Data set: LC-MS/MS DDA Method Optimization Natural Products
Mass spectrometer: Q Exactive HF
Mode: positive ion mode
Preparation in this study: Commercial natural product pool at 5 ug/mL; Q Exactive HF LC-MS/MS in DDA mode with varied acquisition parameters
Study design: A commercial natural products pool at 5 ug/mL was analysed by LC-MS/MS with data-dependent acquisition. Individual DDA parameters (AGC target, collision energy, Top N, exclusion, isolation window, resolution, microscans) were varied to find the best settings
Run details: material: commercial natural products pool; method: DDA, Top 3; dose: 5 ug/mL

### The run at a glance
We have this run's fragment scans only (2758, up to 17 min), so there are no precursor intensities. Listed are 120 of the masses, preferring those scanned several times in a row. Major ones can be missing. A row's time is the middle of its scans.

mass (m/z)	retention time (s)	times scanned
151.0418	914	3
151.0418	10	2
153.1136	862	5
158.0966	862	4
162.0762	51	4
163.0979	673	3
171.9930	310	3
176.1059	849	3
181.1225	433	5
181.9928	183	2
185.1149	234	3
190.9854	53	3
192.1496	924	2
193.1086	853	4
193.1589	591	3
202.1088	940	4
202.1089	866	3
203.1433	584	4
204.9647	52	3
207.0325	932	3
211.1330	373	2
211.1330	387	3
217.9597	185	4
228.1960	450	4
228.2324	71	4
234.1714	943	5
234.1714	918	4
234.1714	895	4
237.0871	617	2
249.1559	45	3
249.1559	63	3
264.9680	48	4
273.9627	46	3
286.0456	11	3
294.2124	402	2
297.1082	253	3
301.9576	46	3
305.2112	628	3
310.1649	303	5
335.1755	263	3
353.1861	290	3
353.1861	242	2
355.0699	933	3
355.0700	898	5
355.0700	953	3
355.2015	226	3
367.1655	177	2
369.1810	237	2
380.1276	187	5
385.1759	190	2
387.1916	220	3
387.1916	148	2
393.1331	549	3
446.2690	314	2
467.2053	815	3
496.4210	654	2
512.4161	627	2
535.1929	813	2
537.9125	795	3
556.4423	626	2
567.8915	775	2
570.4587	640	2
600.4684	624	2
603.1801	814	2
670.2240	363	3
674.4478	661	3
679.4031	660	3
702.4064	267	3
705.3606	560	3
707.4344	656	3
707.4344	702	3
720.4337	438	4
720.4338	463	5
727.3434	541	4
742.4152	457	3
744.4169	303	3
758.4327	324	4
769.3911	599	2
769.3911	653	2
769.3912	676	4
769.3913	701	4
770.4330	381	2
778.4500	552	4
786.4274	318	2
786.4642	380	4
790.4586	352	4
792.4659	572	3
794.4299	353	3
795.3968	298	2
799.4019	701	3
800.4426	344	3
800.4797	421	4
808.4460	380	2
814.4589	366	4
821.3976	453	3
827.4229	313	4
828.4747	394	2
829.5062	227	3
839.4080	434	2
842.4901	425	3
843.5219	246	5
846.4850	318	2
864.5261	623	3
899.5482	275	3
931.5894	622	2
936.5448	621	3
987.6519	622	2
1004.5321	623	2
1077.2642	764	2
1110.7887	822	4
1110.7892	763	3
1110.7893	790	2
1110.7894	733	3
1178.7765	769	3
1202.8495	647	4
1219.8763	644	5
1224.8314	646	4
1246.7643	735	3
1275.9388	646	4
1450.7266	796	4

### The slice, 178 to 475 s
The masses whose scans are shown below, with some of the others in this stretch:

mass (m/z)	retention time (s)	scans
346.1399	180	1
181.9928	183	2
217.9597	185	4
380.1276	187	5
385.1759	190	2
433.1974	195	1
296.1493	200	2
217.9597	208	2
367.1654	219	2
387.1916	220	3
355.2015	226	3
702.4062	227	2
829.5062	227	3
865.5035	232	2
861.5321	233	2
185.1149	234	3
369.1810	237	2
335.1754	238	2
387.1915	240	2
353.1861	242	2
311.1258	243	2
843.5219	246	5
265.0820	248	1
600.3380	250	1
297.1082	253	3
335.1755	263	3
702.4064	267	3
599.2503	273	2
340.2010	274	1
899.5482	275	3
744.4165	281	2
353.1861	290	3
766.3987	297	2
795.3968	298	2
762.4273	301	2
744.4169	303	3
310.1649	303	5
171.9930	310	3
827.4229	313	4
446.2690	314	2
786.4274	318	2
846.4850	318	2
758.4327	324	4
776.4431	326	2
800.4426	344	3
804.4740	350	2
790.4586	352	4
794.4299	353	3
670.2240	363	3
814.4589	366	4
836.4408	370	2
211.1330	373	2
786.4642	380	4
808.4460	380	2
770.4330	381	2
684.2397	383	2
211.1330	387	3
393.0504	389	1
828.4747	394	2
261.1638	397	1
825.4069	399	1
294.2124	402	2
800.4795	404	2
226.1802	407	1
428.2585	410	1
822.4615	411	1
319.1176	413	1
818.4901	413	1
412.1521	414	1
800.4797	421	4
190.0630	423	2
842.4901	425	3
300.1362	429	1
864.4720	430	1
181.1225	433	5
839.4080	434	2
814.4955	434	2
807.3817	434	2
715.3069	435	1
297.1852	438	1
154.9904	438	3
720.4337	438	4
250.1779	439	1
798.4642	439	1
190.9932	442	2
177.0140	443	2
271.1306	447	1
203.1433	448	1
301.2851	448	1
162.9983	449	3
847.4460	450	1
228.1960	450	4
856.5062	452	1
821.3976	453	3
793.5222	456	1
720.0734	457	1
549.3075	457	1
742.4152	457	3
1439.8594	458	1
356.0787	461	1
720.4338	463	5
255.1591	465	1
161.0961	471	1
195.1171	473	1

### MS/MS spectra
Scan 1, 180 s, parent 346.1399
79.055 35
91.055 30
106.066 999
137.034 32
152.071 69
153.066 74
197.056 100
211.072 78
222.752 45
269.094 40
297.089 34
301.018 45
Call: Best ion formula, uncertain: C17H20N3O5+.
Peaks:
- 106.066 C7H8N+
- 152.071 C8H10NO2+
- 153.066 C7H9N2O2+
- 197.056 C8H9N2O4+
- 211.072 C9H11N2O4+

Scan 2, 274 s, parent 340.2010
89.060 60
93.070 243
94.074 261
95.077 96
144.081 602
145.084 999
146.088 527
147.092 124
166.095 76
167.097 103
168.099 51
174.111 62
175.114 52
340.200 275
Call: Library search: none. No formula scored well. Small ions: 144.081 C10H10N+, 93.070 C7H9+, 89.060 C4H9O2+.

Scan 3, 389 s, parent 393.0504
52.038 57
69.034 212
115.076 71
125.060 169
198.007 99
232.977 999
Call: Likely formula C16H18Cl2O7 ([M+H]+, ion C16H19Cl2O7+).
Peaks:
- 69.034 C4H5O+
- 115.076 C6H11O2+
- 125.060 C7H9O2+
- 232.977 C9H7Cl2O3+
Chance of each structure for C16H20Cl2O8 [M+H-H2O]+:
- 9% CCc1c(Cl)c(O)c(Cl)c(O)c1C(=O)OC1C(C)OC(O)C(OC)C1O
- 5% CCc1c(Cl)c(O)c(Cl)c(O)c1C(=O)OC1C(O)C(C)OC(O)C1OC
- 86% none of these

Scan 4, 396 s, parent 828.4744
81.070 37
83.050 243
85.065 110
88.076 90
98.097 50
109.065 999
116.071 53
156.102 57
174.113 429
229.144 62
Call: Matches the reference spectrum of josamycin. Formula C42H69NO15, ion [M+H]+, structure COC1C(OC(C)=O)CC(=O)OC(C)CC=CC=CC(O)C(C)CC(CC=O)C1OC1OC(C)C(OC2CC(C)(O)C(OC(=O)CC(C)C)C(C)O2)C(N(C)C)C1O.
Peaks:
- 81.070 C6H9+
- 83.050 C5H7O+
- 85.065 C5H9O+ (piece *C(=O)CC(C)C)
- 88.076 C4H10NO+
- 98.097 C6H12N+
- 109.065 C7H9O+
- 116.071 C5H10NO2+
- 156.102 C8H14NO2+
- 174.113 C8H16NO3+
- 229.144 C12H21O4+ (piece *C1CC(C)(O)C(OC(=O)CC(C)C)C(C)O1)

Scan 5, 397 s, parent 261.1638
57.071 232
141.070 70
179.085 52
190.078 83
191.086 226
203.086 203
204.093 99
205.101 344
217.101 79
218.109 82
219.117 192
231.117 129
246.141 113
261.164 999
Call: Composition C20H21+; not identified further.
Peaks:
- 57.071 C4H9+
- 141.070 C11H9+
- 179.085 C14H11+
- 190.078 C15H10+•
- 191.086 C15H11+
- 203.086 C16H11+
- 204.093 C16H12+•
- 205.101 C16H13+
- 217.101 C17H13+
- 218.109 C17H14+•
- 219.117 C17H15+
- 231.117 C18H15+
- 246.141 C19H18+•
- 261.164 C20H21+ (precursor)

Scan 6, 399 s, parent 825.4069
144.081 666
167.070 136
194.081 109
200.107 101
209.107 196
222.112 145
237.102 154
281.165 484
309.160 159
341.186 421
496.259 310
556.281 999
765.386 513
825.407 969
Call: [M+H]+ of C46H56N4O10; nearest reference CCC(=O)CC1CN(C=O)CCc2c([nH]c3ccccc23)C(C(=O)OC)(c2cc3c(cc2OC)N(C)C2C(O)(C(=O)OC)C(OC(C)=O)C4(CC)C=CCN5CCC32C54)C1, or a close isomer. Class: Plumeran-type alkaloids.
Peaks:
- 144.081 C10H10N+
- 167.070 C9H11O3+
- 194.081 C10H12NO3+
- 200.107 C13H14NO+
- 209.107 C14H13N2+
- 222.112 C12H16NO3+
- 237.102 C15H13N2O+
- 281.165 C18H21N2O+
- 309.160 C19H21N2O2+
- 341.186 C20H25N2O3+
- 496.259 C31H34N3O3+
- 556.281 C33H38N3O5+
- 765.386 C44H53N4O8+
- 825.407 C46H57N4O10+ (precursor)

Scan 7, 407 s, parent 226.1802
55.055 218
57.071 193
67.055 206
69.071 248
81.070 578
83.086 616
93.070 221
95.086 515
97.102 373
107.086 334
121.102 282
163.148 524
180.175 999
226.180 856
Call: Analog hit: FA 13:1;O2 | [M+H-H2O]+ | delta -0.9840 | +HN -O. That gives C13H24NO2+. Suggests O replaced by NH (such as acid to amide). The formula is firmer than the structure.
Peaks:
- 55.055 C4H7+
- 57.071 C4H9+
- 67.055 C5H7+
- 69.071 C5H9+
- 81.070 C6H9+
- 83.086 C6H11+
- 93.070 C7H9+
- 95.086 C7H11+
- 97.102 C7H13+
- 107.086 C8H11+
- 121.102 C9H13+
- 163.148 C12H19+
- 180.175 C12H22N+
- 226.180 C13H24NO2+ (precursor)

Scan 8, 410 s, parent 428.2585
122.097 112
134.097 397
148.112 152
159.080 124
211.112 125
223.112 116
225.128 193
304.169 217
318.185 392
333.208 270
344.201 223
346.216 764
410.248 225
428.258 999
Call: Composition C29H34NO2+; not identified further. Likely class: Steroids and steroid derivatives.
Peaks:
- 122.097 C8H12N+
- 134.097 C9H12N+
- 148.112 C10H14N+
- 159.080 C11H11O+
- 211.112 C15H15O+
- 223.112 C16H15O+
- 225.128 C16H17O+
- 304.169 C21H22NO+
- 318.185 C22H24NO+
- 333.208 C23H27NO+•
- 344.201 C24H26NO+
- 346.216 C24H28NO+
- 410.248 C29H32NO+
- 428.258 C29H34NO2+ (precursor)

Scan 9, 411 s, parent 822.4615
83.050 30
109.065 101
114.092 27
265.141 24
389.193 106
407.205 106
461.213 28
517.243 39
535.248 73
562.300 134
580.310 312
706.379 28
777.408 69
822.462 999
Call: Likely formula C41H69NO14 ([M+Na]+, ion C41H69NNaO14+).
Peaks:
- 83.050 C5H7O+
- 109.065 C7H9O+
- 114.092 C6H12NO+
- 265.141 C13H22NaO4+
- 389.193 C20H30NaO6+
- 407.205 C20H32NaO7+
- 580.310 C28H47NNaO10+
- 706.379 C35H57NNaO12+
- 822.462 C41H69NNaO14+ (precursor)
Chance of each structure for C41H69NO14 [M+Na]+:
- 43% Leucomycin A13, CCCCCC(=O)OC1C(C)OC(OC2C(C)OC(OC3C(CC=O)CC(C)C(O)C=CC=CCC(C)OC(=O)CC(O)C3OC)C(O)C2N(C)C)CC1(C)O
- 7% COC1C(O)CC(=O)OC(C)CC=CC=CC(O)C(C)CC(CC=O)C1OC1OC(C)C(OC2CC(C)(O)C(OC(=O)CCC(C)C)C(C)O2)C(N(C)C)C1O
- 5% CCCCCC(=O)OC1(C)CC(OC2C(C)OC(OC3C(CC=O)CC(C)C(O)C=CC=CCC(C)OC(=O)CC(O)C3OC)C(O)C2N(C)C)OC(C)C1O
- 45% none of these

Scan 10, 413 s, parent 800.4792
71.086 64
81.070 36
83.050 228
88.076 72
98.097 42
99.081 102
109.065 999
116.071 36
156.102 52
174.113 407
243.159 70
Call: Level 3: related to the [M+H]+ ion of Turimycin H-5, COC1C(O)CC(=O)OC(C)CC=CC=CC(O)C(C)CC(CC=O)C1OC1OC(C)C(OC2CC(C)(O)C(OC(=O)CC(C)C)C(C)O2)C(N(C)C)C1O, with +CH2 (+14.0157 Da). Likely C41H69NO14, observed as [M+H]+. Likely change: one more CH2 (methylated form or homolog).
Peaks:
- 71.086 C5H11+
- 81.070 C6H9+
- 83.050 C5H7O+
- 88.076 C4H10NO+
- 98.097 C6H12N+
- 99.081 C6H11O+
- 109.065 C7H9O+
- 116.071 C5H10NO2+
- 156.102 C8H14NO2+
- 174.113 C8H16NO3+
- 243.159 C13H23O4+

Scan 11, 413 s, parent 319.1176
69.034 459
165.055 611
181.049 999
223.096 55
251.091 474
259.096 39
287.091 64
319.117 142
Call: [M+H]+ of Dechlorogriseofulvin (C17H18O6); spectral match. COC1=CC(=O)CC(C)C12Oc1cc(OC)cc(OC)c1C2=O.
Peaks:
- 69.034 C4H5O+
- 165.055 C9H9O3+
- 181.049 C9H9O4+
- 223.096 C12H15O4+
- 251.091 C13H15O5+
- 259.096 C15H15O4+
- 287.091 C16H15O5+
- 319.117 C17H19O6+ (precursor)

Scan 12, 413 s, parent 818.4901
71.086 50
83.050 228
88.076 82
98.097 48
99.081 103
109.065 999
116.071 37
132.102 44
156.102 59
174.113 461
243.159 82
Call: Composition C41H72NO15+; not identified further.
Peaks:
- 71.086 C5H11+
- 83.050 C5H7O+
- 88.076 C4H10NO+
- 98.097 C6H12N+
- 99.081 C6H11O+
- 109.065 C7H9O+
- 132.102 C6H14NO2+
- 156.102 C8H14NO2+
- 174.113 C8H16NO3+
- 243.159 C13H23O4+

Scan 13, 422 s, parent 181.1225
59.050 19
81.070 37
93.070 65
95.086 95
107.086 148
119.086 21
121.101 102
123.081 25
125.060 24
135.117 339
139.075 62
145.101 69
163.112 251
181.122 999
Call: Dihydroactinidiolide, C11H16O2, [M+H]+, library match (level 2). SMILES CC1(C)CCCC2(C)OC(=O)C=C12.
Peaks:
- 59.050 C3H7O+
- 81.070 C6H9+
- 93.070 C7H9+
- 95.086 C7H11+
- 107.086 C8H11+
- 119.086 C9H11+
- 121.101 C9H13+
- 123.081 C8H11O+
- 125.060 C7H9O2+
- 135.117 C10H15+
- 139.075 C8H11O2+
- 145.101 C11H13+
- 163.112 C11H15O+
- 181.122 C11H17O2+ (precursor)

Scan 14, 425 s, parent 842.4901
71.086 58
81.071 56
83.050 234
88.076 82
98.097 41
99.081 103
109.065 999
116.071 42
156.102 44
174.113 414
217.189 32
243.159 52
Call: [M+H]+ of C43H71NO15; a weak lead is CCCCCC(=O)OC1C(C)OC(OC2C(C)OC(OC3C(CC=O)CC(C)C(O)C=CC=CCC(C)OC(=O)CC(OC(C)=O)C3OC)C(O)C2N(C)C)CC1(C)O or something close to it.
Peaks:
- 71.086 C5H11+
- 81.071 C6H9+
- 83.050 C5H7O+
- 88.076 C4H10NO+
- 98.097 C6H12N+
- 99.081 C6H11O+
- 109.065 C7H9O+
- 116.071 C5H10NO2+
- 156.102 C8H14NO2+
- 174.113 C8H16NO3+
- 243.159 C13H23O4+
Chance of each structure for C43H71NO15 [M+H]+:
- 16% CCCCCC(=O)OC1C(C)OC(OC2C(C)OC(OC3C(CC=O)CC(C)C(O)C=CC=CCC(C)OC(=O)CC(OC(C)=O)C3OC)C(O)C2N(C)C)CC1(C)O
- 10% COC1C(OC(C)=O)CC(=O)OC(C)CC=CC=CC(O)C(C)CC(CC=O)C1OC1OC(C)C(OC2CC(C)(O)C(OC(=O)CCC(C)C)C(C)O2)C(N(C)C)C1O
- 3% CCC(=O)OC1CC(=O)OC(C)CC=CC=CC(O)C(C)CC(CC=O)C(OC2OC(C)C(OC3CC(C)(O)C(OC(=O)CC(C)C)C(C)O3)C(N(C)C)C2O)C1OC
- 71% none of these

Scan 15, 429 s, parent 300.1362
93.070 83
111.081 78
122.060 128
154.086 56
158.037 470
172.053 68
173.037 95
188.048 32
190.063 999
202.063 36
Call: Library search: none. Candidate ion formulas, none certain: C14H23NO4P+, score 0.43; C15H23ClNO3+, score 0.09. Small ions: 154.086 C8H12NO2+, 122.060 C7H8NO+, 111.081 C7H11O+, 93.070 C7H9+.

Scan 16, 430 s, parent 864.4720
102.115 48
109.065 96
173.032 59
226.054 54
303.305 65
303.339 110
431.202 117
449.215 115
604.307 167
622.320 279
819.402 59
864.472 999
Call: Comes out with scan 14, and together they fit one molecule, C43H71NO15, as [M+H]+ there and [M+Na]+ here. So this ion is probably C43H71NNaO15+.
Peaks:
- 109.065 C7H9O+
- 173.032 C6H7NO5+•
- 303.305 C22H39+
- 431.202 C31H27O2+
- 449.215 C22H34NaO8+
- 622.320 C30H49NNaO11+
- 864.472 C43H71NNaO15+ (precursor)
Chance of each structure for C43H71NO15 [M+Na]+:
- 13% COC1C(OC(C)=O)CC(=O)OC(C)CC=CC=CC(O)C(C)CC(CC=O)C1OC1OC(C)C(OC2CC(C)(O)C(OC(=O)CCC(C)C)C(C)O2)C(N(C)C)C1O
- 10% CCCCCC(=O)OC1C(C)OC(OC2C(C)OC(OC3C(CC=O)CC(C)C(O)C=CC=CCC(C)OC(=O)CC(OC(C)=O)C3OC)C(O)C2N(C)C)CC1(C)O
- 6% COC1C(OC(C)=O)CC(=O)OC(C)CC=CC=CC(O)C(C)CC(CC=O)C1OC1OC(C)C(OC2CC(C)(OC)C(OC(=O)CC(C)C)C(C)O2)C(N(C)C)C1O
- 71% none of these

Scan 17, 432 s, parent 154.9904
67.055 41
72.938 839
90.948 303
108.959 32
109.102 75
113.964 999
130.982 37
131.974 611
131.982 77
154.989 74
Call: Reads as inorganic or metal-containing ion.

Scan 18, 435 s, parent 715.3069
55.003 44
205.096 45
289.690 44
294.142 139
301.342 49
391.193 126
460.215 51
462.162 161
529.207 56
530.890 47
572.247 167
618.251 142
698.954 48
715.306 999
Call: Likely formula C35H44N6O9 ([M+Na]+, ion C35H44N6NaO9+).
Peaks:
- 294.142 C12H21N3NaO4+
- 572.247 C26H37N4NaO9+•
- 715.306 C35H44N6NaO9+ (precursor)
Chance of each structure for C35H44N6O9 [M+Na]+:
- 16% CC1NC(=O)C(C)N(C)C(=O)C2CCCN2C(=O)C(NC(=O)C(Cc2ccccc2)NC(=O)C=CC=CC=O)COC(=O)C2CCCN2C1=O (in silico)
- 84% none of these

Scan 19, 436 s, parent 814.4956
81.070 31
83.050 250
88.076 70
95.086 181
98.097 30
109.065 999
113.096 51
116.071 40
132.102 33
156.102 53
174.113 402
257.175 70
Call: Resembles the [M+H]+ spectrum of Turimycin H-5 (COC1C(O)CC(=O)OC(C)CC=CC=CC(O)C(C)CC(CC=O)C1OC1OC(C)C(OC2CC(C)(O)C(OC(=O)CC(C)C)C(C)O2)C(N(C)C)C1O, m/z 786.4634); the precursor differs by +C2H4. Likely C42H71NO14, observed as [M+H]+.
Peaks:
- 81.070 C6H9+
- 83.050 C5H7O+
- 88.076 C4H10NO+
- 98.097 C6H12N+
- 109.065 C7H9O+
- 113.096 C7H13O+
- 116.071 C5H10NO2+
- 132.102 C6H14NO2+
- 156.102 C8H14NO2+
- 174.113 C8H16NO3+
- 257.175 C14H25O4+

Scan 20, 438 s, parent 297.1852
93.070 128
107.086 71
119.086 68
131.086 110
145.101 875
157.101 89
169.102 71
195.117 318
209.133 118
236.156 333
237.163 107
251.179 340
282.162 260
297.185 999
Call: Composition C20H25O2+; not identified further. Likely class: Prenol lipids.
Peaks:
- 93.070 C7H9+
- 107.086 C8H11+
- 119.086 C9H11+
- 131.086 C10H11+
- 145.101 C11H13+
- 157.101 C12H13+
- 169.102 C13H13+
- 195.117 C15H15+
- 209.133 C16H17+
- 236.156 C18H20+•
- 237.163 C18H21+
- 282.162 C19H22O2+•
- 297.185 C20H25O2+ (precursor)

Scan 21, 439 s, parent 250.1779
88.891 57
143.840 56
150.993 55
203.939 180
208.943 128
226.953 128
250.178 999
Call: Composition C13H25NNaO2+; not identified further. Another ion of the same compound would help confirm this.

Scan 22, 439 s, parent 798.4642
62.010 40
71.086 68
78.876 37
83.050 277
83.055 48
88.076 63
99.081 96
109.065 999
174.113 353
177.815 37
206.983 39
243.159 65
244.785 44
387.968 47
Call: [M+H]+ of C41H67NO14; a weak lead is CCC(=O)OC1CC(=O)OC(C)CC=CC=CC(O)C(C)CC(CC=O)C(OC2OC(C)C(OC3CC(C)(O)C(OC(=O)CC)C(C)O3)C(N(C)C)C2O)C1C or something close to it.
Peaks:
- 71.086 C5H11+
- 83.050 C5H7O+
- 88.076 C4H10NO+
- 99.081 C6H11O+
- 109.065 C7H9O+
- 174.113 C8H16NO3+
- 243.159 C13H23O4+

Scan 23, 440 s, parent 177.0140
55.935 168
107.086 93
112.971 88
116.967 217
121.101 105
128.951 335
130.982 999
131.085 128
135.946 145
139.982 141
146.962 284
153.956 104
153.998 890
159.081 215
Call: Reads as inorganic or metal-containing ion.

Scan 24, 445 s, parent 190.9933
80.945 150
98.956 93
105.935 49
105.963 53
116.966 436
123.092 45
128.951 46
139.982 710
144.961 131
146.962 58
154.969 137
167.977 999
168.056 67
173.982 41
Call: Reads as inorganic or metal-containing ion.

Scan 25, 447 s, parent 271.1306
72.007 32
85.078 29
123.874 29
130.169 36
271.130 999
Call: Composition C15H20NaO3+; not identified further. Another ion of the same compound would help confirm this.

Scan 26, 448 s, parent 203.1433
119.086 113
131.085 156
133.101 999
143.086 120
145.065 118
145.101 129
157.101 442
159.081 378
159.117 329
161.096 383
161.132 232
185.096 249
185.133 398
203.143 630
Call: Composition C14H19O+; not identified further.
Peaks:
- 119.086 C9H11+
- 131.085 C10H11+
- 133.101 C10H13+
- 143.086 C11H11+
- 145.065 C10H9O+
- 145.101 C11H13+
- 157.101 C12H13+
- 159.081 C11H11O+
- 159.117 C12H15+
- 161.096 C11H13O+
- 161.132 C12H17+
- 185.133 C14H17+
- 203.143 C14H19O+ (precursor)

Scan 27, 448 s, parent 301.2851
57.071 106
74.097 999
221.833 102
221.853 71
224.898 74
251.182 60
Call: Best ion formula, uncertain: C17H37N2O2+.
Peaks:
- 57.071 C4H9+
- 74.097 C4H12N+

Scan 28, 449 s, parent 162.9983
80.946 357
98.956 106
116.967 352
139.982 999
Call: Reads as inorganic or metal-containing ion.

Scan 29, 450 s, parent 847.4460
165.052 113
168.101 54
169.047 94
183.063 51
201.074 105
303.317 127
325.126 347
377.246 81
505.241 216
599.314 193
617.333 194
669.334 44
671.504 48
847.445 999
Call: [M+Na]+ of C43H68O15; a weak lead is CCC1C=C(C)C(O)CC=CC=C(COC2OC(C)C(O)C(O)C2OC)C(=O)OC(C(C)O)CC=C(C)C=C(C)C1OC1OC(C)(C)C(OC(=O)C(C)C)C(O)C1O or something close to it.
Peaks:
- 165.052 C7H10NaO3+
- 169.047 C6H10NaO4+
- 183.063 C7H12NaO4+
- 201.074 C7H14NaO5+
- 325.126 C14H22NaO7+
- 377.246 C24H34NaO2+
- 505.241 C25H38NaO9+
- 617.333 C34H49O10+
- 847.445 C43H68NaO15+ (precursor)

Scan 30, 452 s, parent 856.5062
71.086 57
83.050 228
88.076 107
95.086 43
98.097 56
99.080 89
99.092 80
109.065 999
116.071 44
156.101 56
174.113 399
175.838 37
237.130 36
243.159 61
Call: [M+H]+ of C44H73NO15; a weak lead is CCCC(=O)OC1CC(=O)OC(C)CC=CC=CC(O)C(C)CC(CC=O)C(OC2OC(C)C(OC3CC(C)(O)C(OC(=O)CC(C)C)C(C)O3)C(N(C)C)C2O)C1OC or something close to it.
Peaks:
- 71.086 C5H11+
- 83.050 C5H7O+
- 88.076 C4H10NO+
- 95.086 C7H11+
- 98.097 C6H12N+
- 99.080 C6H11O+
- 109.065 C7H9O+
- 116.071 C5H10NO2+
- 174.113 C8H16NO3+
- 243.159 C13H23O4+

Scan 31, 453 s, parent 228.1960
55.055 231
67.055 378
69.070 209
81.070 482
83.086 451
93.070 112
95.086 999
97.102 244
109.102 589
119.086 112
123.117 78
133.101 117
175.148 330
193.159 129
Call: Composition C13H26NO2+; not identified further. Likely class: Fatty Acyls.
Peaks:
- 55.055 C4H7+
- 67.055 C5H7+
- 69.070 C5H9+
- 81.070 C6H9+
- 83.086 C6H11+
- 93.070 C7H9+
- 95.086 C7H11+
- 97.102 C7H13+
- 109.102 C8H13+
- 119.086 C9H11+
- 123.117 C9H15+
- 133.101 C10H13+
- 175.148 C13H19+
- 193.159 C13H21O+

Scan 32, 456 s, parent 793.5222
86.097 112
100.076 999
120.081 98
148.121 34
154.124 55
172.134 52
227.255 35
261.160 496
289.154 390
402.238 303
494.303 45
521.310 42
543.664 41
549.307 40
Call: Best ion formula, uncertain: C44H69N6O7+.
Peaks:
- 86.097 C5H12N+
- 100.076 C5H10NO+
- 120.081 C8H10N+
- 154.124 C9H16NO+
- 172.134 C9H18NO2+
- 261.160 C15H21N2O2+
- 494.303 C29H40N3O4+
- 549.307 C31H41N4O5+

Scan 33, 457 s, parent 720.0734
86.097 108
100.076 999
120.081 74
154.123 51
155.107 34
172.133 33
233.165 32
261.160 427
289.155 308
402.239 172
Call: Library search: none. No formula scored well. Small ions: 154.123 C9H16NO+, 120.081 C8H10N+, 100.076 C5H10NO+, 86.097 C5H12N+.

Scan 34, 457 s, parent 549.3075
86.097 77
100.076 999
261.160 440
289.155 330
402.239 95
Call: Best ion formula, uncertain: C31H41N4O5+.
Peaks:
- 86.097 C5H12N+
- 100.076 C5H10NO+
- 261.160 C15H21N2O2+
- 289.155 C16H21N2O3+
- 402.239 C22H32N3O4+
Chance of each structure for C31H42N4O6 [M+H-H2O]+:
- 21% CC(C)CC(NC(=O)C(CCc1ccccc1)NC(=O)CN1CCOCC1)C(=O)NC(Cc1ccccc1)C(=O)O
- 79% none of these

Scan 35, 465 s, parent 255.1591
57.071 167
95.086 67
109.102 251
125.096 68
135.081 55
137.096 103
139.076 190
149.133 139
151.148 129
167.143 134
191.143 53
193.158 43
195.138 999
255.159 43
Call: Likely formula C14H22O4 ([M+H]+, ion C14H23O4+).
Peaks:
- 57.071 C4H9+
- 95.086 C7H11+
- 109.102 C8H13+
- 125.096 C8H13O+
- 135.081 C9H11O+
- 137.096 C9H13O+
- 139.076 C8H11O2+
- 149.133 C11H17+
- 151.148 C11H19+
- 167.143 C11H19O+
- 191.143 C13H19O+
- 193.158 C13H21O+
- 195.138 C12H19O2+
- 255.159 C14H23O4+ (precursor)

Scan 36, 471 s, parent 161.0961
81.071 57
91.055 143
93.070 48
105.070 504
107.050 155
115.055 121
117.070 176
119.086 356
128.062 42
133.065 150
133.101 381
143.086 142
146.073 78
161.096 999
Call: Composition C11H13O+; not identified further.
Peaks:
- 81.071 C6H9+
- 91.055 C7H7+
- 93.070 C7H9+
- 105.070 C8H9+
- 107.050 C7H7O+
- 115.055 C9H7+
- 117.070 C9H9+
- 119.086 C9H11+
- 133.065 C9H9O+
- 133.101 C10H13+
- 143.086 C11H11+
- 146.073 C10H10O+•
- 161.096 C11H13O+ (precursor)

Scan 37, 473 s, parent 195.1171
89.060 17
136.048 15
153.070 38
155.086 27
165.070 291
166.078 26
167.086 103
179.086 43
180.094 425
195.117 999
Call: Composition C15H15+; not identified further.
Peaks:
- 153.070 C12H9+
- 155.086 C12H11+
- 165.070 C13H9+
- 167.086 C13H11+
- 179.086 C14H11+
- 180.094 C14H12+•
- 195.117 C15H15+ (precursor)

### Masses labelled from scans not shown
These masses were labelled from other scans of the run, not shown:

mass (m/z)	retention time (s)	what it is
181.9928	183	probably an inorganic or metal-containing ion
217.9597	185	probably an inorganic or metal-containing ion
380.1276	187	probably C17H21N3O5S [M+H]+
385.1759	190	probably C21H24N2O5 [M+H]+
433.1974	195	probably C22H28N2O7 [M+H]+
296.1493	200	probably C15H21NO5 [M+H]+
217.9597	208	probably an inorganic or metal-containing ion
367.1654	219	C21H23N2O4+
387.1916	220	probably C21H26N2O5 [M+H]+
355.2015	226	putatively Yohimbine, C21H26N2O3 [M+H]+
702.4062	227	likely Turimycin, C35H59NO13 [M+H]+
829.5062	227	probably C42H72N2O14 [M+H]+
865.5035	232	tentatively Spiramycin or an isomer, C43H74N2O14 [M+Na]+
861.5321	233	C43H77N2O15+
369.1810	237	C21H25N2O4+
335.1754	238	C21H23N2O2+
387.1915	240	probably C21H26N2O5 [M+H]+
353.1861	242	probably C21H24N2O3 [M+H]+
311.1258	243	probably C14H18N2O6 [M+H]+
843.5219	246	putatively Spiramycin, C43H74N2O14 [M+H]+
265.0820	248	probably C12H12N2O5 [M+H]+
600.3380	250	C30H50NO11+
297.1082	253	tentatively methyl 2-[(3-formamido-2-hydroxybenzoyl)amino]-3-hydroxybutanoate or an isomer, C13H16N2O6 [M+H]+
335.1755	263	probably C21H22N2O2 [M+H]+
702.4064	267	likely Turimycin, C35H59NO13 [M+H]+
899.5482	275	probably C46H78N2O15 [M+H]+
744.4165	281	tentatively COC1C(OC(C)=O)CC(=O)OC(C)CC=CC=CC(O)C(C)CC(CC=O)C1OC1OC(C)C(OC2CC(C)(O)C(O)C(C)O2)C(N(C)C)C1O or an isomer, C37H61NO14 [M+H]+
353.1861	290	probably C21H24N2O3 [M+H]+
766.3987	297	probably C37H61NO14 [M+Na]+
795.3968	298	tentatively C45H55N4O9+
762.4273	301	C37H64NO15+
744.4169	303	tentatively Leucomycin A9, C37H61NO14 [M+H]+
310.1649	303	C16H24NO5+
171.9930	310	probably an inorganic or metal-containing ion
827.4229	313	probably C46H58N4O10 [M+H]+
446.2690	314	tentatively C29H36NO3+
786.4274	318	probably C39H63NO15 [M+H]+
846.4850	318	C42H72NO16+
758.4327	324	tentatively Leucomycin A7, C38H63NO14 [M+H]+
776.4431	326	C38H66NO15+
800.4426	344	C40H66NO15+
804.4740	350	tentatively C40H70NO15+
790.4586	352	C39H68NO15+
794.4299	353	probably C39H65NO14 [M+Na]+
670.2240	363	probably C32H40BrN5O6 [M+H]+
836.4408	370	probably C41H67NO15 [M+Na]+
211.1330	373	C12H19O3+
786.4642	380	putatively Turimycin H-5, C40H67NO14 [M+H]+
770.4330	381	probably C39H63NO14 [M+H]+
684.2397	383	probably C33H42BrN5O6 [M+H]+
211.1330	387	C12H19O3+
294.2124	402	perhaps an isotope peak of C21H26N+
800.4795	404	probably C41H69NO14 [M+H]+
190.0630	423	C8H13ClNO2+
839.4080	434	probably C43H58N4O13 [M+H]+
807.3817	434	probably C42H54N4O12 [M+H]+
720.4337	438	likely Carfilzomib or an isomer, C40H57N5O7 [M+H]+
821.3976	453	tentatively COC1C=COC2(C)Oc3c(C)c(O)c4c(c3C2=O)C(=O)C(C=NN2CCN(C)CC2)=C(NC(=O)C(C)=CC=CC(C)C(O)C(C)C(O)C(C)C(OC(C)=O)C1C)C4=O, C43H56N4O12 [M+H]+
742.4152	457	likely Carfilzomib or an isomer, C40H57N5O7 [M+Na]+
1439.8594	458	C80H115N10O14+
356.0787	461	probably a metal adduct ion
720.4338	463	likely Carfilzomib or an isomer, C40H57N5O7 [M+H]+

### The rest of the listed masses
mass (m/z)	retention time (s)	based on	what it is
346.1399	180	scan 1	tentatively C17H20N3O5+
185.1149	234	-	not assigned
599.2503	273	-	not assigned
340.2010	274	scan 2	not assigned
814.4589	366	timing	probably [M+H]+ of the molecule that gives 836.4408 (C41H67NO15)
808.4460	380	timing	probably [M+Na]+ of the molecule that gives 786.4642 (putatively Turimycin H-5)
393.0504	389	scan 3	probably C16H18Cl2O7 [M+H]+
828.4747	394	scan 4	putatively josamycin, C42H69NO15 [M+H]+
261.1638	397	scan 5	C20H21+
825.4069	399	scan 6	tentatively CCC(=O)CC1CN(C=O)CCc2c([nH]c3ccccc23)C(C(=O)OC)(c2cc3c(cc2OC)N(C)C2C(O)(C(=O)OC)C(OC(C)=O)C4(CC)C=CCN5CCC32C54)C1 or an isomer, C46H56N4O10 [M+H]+
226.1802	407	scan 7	C13H24NO2+
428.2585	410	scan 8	C29H34NO2+
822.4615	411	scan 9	probably C41H69NO14 [M+Na]+
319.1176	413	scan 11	putatively Dechlorogriseofulvin, C17H18O6 [M+H]+
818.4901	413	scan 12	C41H72NO15+
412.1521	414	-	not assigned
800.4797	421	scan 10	probably C41H69NO14 [M+H]+
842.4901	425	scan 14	tentatively CCCCCC(=O)OC1C(C)OC(OC2C(C)OC(OC3C(CC=O)CC(C)C(O)C=CC=CCC(C)OC(=O)CC(OC(C)=O)C3OC)C(O)C2N(C)C)CC1(C)O or an isomer, C43H71NO15 [M+H]+
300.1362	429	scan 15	not assigned
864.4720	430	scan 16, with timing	probably [M+Na]+ of the molecule that gives 842.4901 (C43H71NO15)
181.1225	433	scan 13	putatively Dihydroactinidiolide, C11H16O2 [M+H]+
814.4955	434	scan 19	probably C42H71NO14 [M+H]+
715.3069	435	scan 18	probably C35H44N6O9 [M+Na]+
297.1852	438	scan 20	C20H25O2+
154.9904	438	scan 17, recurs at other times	probably an inorganic or metal-containing ion (perhaps background, or a peak's tail)
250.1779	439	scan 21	probably C13H25NNaO2+
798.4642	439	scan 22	tentatively CCC(=O)OC1CC(=O)OC(C)CC=CC=CC(O)C(C)CC(CC=O)C(OC2OC(C)C(OC3CC(C)(O)C(OC(=O)CC)C(C)O3)C(N(C)C)C2O)C1C or an isomer, C41H67NO14 [M+H]+
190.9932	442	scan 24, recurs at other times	probably an inorganic or metal-containing ion (perhaps background, or a peak's tail)
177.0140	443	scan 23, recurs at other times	probably an inorganic or metal-containing ion (perhaps background, or a peak's tail)
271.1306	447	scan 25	probably C15H20NaO3+
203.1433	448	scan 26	C14H19O+
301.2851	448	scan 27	tentatively C17H37N2O2+
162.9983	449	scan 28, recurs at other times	probably an inorganic or metal-containing ion (perhaps background, or a peak's tail)
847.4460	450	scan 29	tentatively CCC1C=C(C)C(O)CC=CC=C(COC2OC(C)C(O)C(O)C2OC)C(=O)OC(C(C)O)CC=C(C)C=C(C)C1OC1OC(C)(C)C(OC(=O)C(C)C)C(O)C1O or an isomer, C43H68O15 [M+Na]+
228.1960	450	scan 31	C13H26NO2+
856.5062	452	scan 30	tentatively CCCC(=O)OC1CC(=O)OC(C)CC=CC=CC(O)C(C)CC(CC=O)C(OC2OC(C)C(OC3CC(C)(O)C(OC(=O)CC(C)C)C(C)O3)C(N(C)C)C2O)C1OC or an isomer, C44H73NO15 [M+H]+
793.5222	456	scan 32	tentatively C44H69N6O7+
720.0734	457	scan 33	not assigned
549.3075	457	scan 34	tentatively C31H41N4O5+
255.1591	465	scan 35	probably C14H22O4 [M+H]+
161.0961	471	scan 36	C11H13O+
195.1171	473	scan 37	C15H15+

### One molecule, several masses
- At 370 s, 2 masses probably come from one molecule, C41H67NO15: 836.4408 [M+Na]+ and 814.4589 [M+H]+.
- At 380 s, 2 masses probably come from one molecule, putatively Turimycin H-5 (C40H67NO14): 786.4642 [M+H]+ and 808.4460 [M+Na]+.
- At 425 s, 2 masses probably come from one molecule, tentatively CCCCCC(=O)OC1C(C)OC(OC2C(C)OC(OC3C(CC=O)CC(C)C(O)C=CC=CCC(C)OC(=O)CC(OC(C)=O)C3OC)C(O)C2N(C)C)CC1(C)O or an isomer (C43H71NO15): 842.4901 [M+H]+ and 864.4720 [M+Na]+.